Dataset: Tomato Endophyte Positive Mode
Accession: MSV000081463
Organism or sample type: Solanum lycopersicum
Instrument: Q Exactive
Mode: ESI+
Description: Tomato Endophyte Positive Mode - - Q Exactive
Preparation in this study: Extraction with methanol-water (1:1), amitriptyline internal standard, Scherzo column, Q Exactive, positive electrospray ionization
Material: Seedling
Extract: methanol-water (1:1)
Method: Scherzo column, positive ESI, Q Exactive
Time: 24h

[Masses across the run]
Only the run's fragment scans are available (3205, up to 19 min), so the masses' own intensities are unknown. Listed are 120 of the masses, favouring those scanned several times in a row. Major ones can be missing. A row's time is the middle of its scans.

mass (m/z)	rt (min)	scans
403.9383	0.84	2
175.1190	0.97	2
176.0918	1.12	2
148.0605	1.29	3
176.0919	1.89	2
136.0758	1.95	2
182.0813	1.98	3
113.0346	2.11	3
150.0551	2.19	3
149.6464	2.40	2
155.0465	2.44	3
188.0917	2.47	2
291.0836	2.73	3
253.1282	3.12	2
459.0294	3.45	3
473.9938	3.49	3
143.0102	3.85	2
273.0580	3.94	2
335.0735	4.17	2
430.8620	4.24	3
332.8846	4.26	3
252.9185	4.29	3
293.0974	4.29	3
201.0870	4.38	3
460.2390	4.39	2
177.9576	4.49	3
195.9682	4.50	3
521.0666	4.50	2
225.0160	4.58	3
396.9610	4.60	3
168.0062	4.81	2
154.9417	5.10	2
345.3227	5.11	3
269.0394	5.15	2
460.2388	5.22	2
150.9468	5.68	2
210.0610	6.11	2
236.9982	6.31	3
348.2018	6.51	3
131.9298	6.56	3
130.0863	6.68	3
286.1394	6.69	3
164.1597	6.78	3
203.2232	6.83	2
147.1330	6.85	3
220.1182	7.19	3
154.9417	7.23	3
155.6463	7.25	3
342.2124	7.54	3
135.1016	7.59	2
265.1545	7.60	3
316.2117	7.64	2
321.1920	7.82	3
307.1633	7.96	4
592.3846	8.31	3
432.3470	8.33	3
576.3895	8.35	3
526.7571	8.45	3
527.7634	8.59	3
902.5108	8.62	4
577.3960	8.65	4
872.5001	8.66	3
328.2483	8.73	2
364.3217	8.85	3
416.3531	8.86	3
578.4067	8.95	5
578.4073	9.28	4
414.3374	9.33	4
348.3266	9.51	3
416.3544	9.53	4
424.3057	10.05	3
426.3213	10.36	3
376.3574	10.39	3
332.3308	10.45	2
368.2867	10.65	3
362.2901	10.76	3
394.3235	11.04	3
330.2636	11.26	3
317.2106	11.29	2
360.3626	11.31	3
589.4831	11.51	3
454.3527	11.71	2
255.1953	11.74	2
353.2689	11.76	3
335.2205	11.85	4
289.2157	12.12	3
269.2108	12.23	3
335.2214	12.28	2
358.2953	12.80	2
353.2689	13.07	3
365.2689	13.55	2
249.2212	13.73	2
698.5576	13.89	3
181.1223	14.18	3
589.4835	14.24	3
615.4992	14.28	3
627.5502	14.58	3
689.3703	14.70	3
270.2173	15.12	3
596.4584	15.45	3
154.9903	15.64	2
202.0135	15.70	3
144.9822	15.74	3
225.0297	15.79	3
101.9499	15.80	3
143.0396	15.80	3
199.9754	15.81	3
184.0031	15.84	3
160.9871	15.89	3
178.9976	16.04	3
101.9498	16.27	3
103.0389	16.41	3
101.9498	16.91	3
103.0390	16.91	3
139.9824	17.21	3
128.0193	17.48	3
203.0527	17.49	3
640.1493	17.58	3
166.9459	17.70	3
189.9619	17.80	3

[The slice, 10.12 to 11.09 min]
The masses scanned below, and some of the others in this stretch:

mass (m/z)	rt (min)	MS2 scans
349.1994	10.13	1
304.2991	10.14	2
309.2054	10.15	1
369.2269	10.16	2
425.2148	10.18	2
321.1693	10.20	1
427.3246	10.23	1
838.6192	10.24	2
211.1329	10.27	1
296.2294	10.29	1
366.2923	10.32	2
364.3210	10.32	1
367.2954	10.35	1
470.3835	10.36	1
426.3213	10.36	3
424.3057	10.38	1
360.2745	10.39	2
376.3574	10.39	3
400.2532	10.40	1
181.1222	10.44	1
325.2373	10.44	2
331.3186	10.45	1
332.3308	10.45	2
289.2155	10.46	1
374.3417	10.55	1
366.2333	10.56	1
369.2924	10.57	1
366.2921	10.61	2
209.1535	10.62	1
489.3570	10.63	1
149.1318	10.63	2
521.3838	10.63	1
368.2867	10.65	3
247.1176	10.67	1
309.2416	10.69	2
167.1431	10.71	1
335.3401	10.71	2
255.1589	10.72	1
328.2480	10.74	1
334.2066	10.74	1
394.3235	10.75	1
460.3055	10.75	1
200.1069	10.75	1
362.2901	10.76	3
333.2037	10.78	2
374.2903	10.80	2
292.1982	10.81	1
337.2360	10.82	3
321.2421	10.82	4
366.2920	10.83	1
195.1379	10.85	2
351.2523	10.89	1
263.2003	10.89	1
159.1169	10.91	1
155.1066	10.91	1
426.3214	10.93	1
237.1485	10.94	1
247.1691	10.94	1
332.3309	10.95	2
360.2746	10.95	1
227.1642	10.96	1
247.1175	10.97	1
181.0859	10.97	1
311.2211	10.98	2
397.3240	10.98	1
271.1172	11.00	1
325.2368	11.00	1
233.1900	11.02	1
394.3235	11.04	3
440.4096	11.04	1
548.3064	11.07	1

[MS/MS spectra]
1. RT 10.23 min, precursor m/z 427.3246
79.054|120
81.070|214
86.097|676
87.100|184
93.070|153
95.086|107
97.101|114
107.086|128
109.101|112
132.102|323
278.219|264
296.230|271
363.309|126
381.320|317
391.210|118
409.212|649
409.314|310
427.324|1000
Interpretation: Neutral losses: H2O to 409.314, CH2O2 to 381.320, CH2O2 + H2O to 363.309. Likely formula C24H43NO5 ([M+H]+, ion C24H44NO5+). What was isolated is the M+1 isotope of that ion.

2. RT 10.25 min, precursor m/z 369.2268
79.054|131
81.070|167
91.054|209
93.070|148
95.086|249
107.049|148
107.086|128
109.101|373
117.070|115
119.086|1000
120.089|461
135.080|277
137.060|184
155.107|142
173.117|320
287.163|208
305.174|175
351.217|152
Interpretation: Neutral losses: H2O to 351.217. A weak lead: FA 18:4;O4 ethyl ester, C20H32O6, [M+H]+.

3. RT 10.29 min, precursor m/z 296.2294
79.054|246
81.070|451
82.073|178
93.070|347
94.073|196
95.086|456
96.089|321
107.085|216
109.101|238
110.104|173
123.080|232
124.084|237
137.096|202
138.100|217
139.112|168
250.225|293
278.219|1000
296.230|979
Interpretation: Neutral losses: H2O to 278.219, CH2O2 to 250.225. Ion formula probably C18H31O3+. What was isolated is the M+1 isotope of that ion.

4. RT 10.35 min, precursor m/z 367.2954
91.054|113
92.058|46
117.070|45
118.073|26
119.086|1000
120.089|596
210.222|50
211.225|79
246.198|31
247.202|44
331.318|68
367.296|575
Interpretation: Ion formula probably C23H41ClN+. What was isolated is the M+1 isotope of that ion.

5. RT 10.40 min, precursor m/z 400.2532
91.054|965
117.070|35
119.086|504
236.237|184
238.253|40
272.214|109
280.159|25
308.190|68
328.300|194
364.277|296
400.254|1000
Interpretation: Neutral losses: HCl to 364.277. Likely formula C23H39Cl2N ([M+H]+, ion C23H40Cl2N+).

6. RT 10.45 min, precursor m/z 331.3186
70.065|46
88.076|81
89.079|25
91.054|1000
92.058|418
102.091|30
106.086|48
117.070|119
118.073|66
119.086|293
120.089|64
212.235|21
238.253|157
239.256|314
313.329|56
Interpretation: Composition C23H40N+; not identified further. What was isolated is the M+1 isotope of that ion.

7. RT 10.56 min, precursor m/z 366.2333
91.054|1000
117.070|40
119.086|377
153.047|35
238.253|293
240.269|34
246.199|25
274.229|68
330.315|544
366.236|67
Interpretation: Small ions: 119.086 C9H11+, 91.054 C7H7+. Commonly read as 91.054 (benzyl or tropylium), though other structures fit.

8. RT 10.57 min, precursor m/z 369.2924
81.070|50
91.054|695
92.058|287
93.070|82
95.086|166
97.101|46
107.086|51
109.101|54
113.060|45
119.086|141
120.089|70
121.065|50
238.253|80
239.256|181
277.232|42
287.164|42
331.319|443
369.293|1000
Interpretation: Small ions: 119.086 C9H11+, 109.101 C8H13+, 95.086 C7H11+, 93.070 C7H9+, 91.054 C7H7+. Commonly read as 91.054 (benzyl or tropylium), though other structures fit.

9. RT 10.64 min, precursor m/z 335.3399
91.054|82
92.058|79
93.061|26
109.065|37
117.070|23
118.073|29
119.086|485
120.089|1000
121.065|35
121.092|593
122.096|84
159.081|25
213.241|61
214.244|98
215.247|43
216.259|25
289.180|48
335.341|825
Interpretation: Small ions: 119.086 C9H11+, 91.054 C7H7+.

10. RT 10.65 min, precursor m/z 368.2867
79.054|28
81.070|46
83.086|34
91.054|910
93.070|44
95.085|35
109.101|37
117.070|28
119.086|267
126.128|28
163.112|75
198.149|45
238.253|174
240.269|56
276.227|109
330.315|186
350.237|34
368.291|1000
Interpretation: Small ions: 163.112 C11H15O+, 119.086 C9H11+, 91.054 C7H7+, 81.070 C6H9+. Commonly read as 91.054 (benzyl or tropylium), though other structures fit.

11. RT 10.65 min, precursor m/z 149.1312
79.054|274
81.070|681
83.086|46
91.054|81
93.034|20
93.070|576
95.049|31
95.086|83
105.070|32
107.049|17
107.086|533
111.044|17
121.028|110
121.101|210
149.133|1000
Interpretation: Neutral losses: C2H4 to 121.101, C3H6 to 107.086, C4H8 to 93.070. Small ions: 121.101 C9H13+, 107.086 C8H11+, 93.070 C7H9+, 81.070 C6H9+, 79.054 C6H7+.

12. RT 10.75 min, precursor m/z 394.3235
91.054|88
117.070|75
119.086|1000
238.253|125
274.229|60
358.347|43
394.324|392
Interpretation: Small ions: 119.086 C9H11+, 117.070 C9H9+, 91.054 C7H7+.

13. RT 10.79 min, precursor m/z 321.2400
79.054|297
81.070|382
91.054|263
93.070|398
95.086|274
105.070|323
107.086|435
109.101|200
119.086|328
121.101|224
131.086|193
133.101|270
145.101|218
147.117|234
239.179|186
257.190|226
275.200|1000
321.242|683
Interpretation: Ion formula probably C18H34NaO3+. The call may need more than this one scan.

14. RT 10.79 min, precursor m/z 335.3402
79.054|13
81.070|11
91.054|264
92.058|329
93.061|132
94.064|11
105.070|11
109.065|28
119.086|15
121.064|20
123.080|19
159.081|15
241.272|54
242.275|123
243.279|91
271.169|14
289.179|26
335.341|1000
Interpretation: Small ions: 109.065 C7H9O+, 91.054 C7H7+. Commonly read as 91.054 (benzyl or tropylium), though other structures fit.

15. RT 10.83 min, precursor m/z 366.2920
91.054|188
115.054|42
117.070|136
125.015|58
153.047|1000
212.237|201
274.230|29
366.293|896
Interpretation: Ion formula probably C23H41ClN+.

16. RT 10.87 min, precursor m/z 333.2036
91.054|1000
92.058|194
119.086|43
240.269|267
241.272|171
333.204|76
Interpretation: Likely formula C18H30O4 ([M+Na]+, ion C18H30NaO4+).

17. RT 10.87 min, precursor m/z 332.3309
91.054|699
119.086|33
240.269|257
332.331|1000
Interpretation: [M]+ of C23H42N: Benzyl-dimethyl-tetradecylammonium, CCCCCCCCCCCCCC[N+](C)(C)Cc1ccccc1, or an isomer much like it.

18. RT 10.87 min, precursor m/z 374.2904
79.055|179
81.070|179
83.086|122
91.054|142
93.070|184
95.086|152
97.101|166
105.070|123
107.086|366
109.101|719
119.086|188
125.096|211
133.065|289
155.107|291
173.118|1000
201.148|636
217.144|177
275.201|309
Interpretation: Likely formula C20H36O5 ([M+NH4]+, ion C20H40NO5+).

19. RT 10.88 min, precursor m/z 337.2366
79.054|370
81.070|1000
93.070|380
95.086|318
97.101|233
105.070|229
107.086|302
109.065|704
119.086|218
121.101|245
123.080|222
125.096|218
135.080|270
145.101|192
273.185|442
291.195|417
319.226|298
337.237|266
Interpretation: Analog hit: FA 18:3;O2 | [M+H-H2O]+ | delta +44.0262 | +C2H4O. That gives C20H33O4+. The link is tentative.

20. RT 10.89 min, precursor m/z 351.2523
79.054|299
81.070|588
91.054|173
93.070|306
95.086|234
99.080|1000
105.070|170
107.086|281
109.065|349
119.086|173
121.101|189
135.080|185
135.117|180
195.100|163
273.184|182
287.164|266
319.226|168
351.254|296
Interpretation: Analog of 5-(1,2,4a,5-tetramethyl-7-oxo-3,4,8,8a-tetrahydro-2H-naphthalen-1-yl)-3-methylpentanoic acid (CC1=CC(=O)CC2C1(C)CCC(C)C2(C)CCC(C)CC(=O)O); mass difference +30.0106, +CH2O. Ion C21H35O4+, neutral C21H34O4. Treat the relationship as a lead only.

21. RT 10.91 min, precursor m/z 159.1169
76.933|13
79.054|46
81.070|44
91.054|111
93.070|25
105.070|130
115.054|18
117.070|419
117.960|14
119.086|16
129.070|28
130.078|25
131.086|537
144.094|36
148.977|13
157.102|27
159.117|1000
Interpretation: Composition C12H15+; not identified further.

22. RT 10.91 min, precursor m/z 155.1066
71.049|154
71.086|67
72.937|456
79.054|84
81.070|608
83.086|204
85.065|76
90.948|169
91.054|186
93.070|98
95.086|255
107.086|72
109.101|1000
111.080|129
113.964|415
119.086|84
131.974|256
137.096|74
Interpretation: Likely formula C9H14O2 ([M+H]+, ion C9H15O2+).

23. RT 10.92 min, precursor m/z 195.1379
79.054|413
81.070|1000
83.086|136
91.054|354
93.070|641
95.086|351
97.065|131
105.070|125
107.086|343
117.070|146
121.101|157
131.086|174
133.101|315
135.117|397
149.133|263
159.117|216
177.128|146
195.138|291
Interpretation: Composition C12H19O2+; not identified further. Possibly formed in the source.

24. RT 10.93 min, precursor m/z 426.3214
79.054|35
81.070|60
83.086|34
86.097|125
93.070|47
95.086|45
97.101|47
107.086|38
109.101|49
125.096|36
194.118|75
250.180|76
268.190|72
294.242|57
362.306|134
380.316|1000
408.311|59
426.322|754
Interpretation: Likely formula C24H43NO5 ([M+H]+, ion C24H44NO5+).

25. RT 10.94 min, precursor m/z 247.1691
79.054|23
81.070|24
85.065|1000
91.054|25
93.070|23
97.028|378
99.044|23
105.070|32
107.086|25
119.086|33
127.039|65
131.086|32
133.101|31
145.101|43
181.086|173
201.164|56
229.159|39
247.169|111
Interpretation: Composition C16H23O2+; not identified further.

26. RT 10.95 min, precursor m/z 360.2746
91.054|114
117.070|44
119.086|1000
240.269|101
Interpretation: Ion formula probably C19H38NO5+.

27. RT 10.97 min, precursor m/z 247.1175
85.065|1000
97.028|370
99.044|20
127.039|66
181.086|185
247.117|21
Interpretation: Composition C11H19O6+; not identified further.

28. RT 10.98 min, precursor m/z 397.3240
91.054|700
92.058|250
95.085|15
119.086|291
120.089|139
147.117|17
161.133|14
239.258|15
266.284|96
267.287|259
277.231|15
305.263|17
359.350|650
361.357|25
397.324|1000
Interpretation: Small ions: 119.086 C9H11+, 91.054 C7H7+. Commonly read as 91.054 (benzyl or tropylium), though other structures fit.

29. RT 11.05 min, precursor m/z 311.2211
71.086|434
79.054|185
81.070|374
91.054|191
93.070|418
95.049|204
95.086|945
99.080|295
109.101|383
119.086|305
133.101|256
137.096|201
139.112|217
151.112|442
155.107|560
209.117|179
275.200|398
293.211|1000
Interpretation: Composition C18H31O4+; not identified further.

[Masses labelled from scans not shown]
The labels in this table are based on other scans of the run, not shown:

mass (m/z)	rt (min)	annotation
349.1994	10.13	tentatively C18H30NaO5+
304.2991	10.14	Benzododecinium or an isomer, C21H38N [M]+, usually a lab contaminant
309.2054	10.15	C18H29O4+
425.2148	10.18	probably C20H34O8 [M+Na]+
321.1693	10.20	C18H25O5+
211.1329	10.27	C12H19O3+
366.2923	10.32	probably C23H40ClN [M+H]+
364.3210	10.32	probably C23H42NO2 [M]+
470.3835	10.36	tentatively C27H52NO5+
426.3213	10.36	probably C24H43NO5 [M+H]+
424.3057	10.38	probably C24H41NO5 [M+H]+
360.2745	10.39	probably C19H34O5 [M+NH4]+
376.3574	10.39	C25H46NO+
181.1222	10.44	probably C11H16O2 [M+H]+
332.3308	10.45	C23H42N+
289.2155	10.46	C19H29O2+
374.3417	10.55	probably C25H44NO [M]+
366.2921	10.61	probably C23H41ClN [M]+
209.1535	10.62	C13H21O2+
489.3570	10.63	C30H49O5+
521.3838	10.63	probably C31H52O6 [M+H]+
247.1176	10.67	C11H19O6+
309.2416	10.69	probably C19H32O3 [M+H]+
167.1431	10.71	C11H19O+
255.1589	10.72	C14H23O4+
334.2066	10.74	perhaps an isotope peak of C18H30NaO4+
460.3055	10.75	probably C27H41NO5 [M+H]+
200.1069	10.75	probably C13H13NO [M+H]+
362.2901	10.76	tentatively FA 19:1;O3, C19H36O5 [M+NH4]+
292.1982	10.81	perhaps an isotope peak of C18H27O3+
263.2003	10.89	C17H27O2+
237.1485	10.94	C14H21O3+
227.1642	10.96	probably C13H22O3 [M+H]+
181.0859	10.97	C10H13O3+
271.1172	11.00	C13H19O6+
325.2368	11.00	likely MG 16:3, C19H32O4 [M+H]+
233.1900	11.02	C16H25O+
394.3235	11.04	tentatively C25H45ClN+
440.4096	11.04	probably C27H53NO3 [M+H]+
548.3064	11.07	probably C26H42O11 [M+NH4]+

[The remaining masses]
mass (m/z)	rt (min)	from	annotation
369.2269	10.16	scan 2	tentatively FA 18:4;O4 ethyl ester, C20H32O6 [M+H]+
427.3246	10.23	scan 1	perhaps an isotope peak of C24H44NO5+
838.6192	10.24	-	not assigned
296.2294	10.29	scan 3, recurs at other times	perhaps an isotope peak of C18H31O3+ (perhaps background, or a peak's tail)
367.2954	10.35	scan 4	perhaps an isotope peak of C23H41ClN+
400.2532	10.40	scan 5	probably C23H39Cl2N [M+H]+
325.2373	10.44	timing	probably [M+H-H2O]+ of the molecule that gives 360.2745 (C19H34O5)
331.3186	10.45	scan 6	perhaps an isotope peak of C23H40N+
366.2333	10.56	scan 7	not assigned
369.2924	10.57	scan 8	not assigned
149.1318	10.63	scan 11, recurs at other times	not assigned (perhaps background, or a peak's tail)
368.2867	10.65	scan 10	not assigned
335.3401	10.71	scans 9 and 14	not assigned
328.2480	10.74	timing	probably [M+NH4]+ of the molecule that gives 333.2037 (C18H30O4)
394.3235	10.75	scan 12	not assigned
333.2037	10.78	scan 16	probably C18H30O4 [M+Na]+
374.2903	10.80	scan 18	probably C20H36O5 [M+NH4]+
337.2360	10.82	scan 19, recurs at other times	C20H33O4+ (perhaps background, or a peak's tail)
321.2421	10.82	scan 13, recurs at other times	tentatively C18H34NaO3+ (perhaps background, or a peak's tail)
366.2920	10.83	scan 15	tentatively C23H41ClN+
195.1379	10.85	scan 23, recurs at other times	C12H19O2+ (perhaps background, or a peak's tail)
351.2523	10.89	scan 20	C21H35O4+
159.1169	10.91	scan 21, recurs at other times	C12H15+ (perhaps background, or a peak's tail)
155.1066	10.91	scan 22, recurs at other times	probably C9H14O2 [M+H]+ (perhaps background, or a peak's tail)
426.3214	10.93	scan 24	probably C24H43NO5 [M+H]+
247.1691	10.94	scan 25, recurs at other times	C16H23O2+ (perhaps background, or a peak's tail)
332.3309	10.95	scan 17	Benzyl-dimethyl-tetradecylammonium or an isomer, C23H42N [M]+, usually a lab contaminant
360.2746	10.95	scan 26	tentatively C19H38NO5+
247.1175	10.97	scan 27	C11H19O6+
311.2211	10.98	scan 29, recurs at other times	C18H31O4+ (perhaps background, or a peak's tail)
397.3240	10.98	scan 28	not assigned

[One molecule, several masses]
- At 10.39 min, 2 masses probably come from one molecule, C19H34O5: 360.2745 [M+NH4]+ and 325.2373 [M+H-H2O]+.
- At 10.78 min, 2 masses probably come from one molecule, C18H30O4: 333.2037 [M+Na]+ and 328.2480 [M+NH4]+.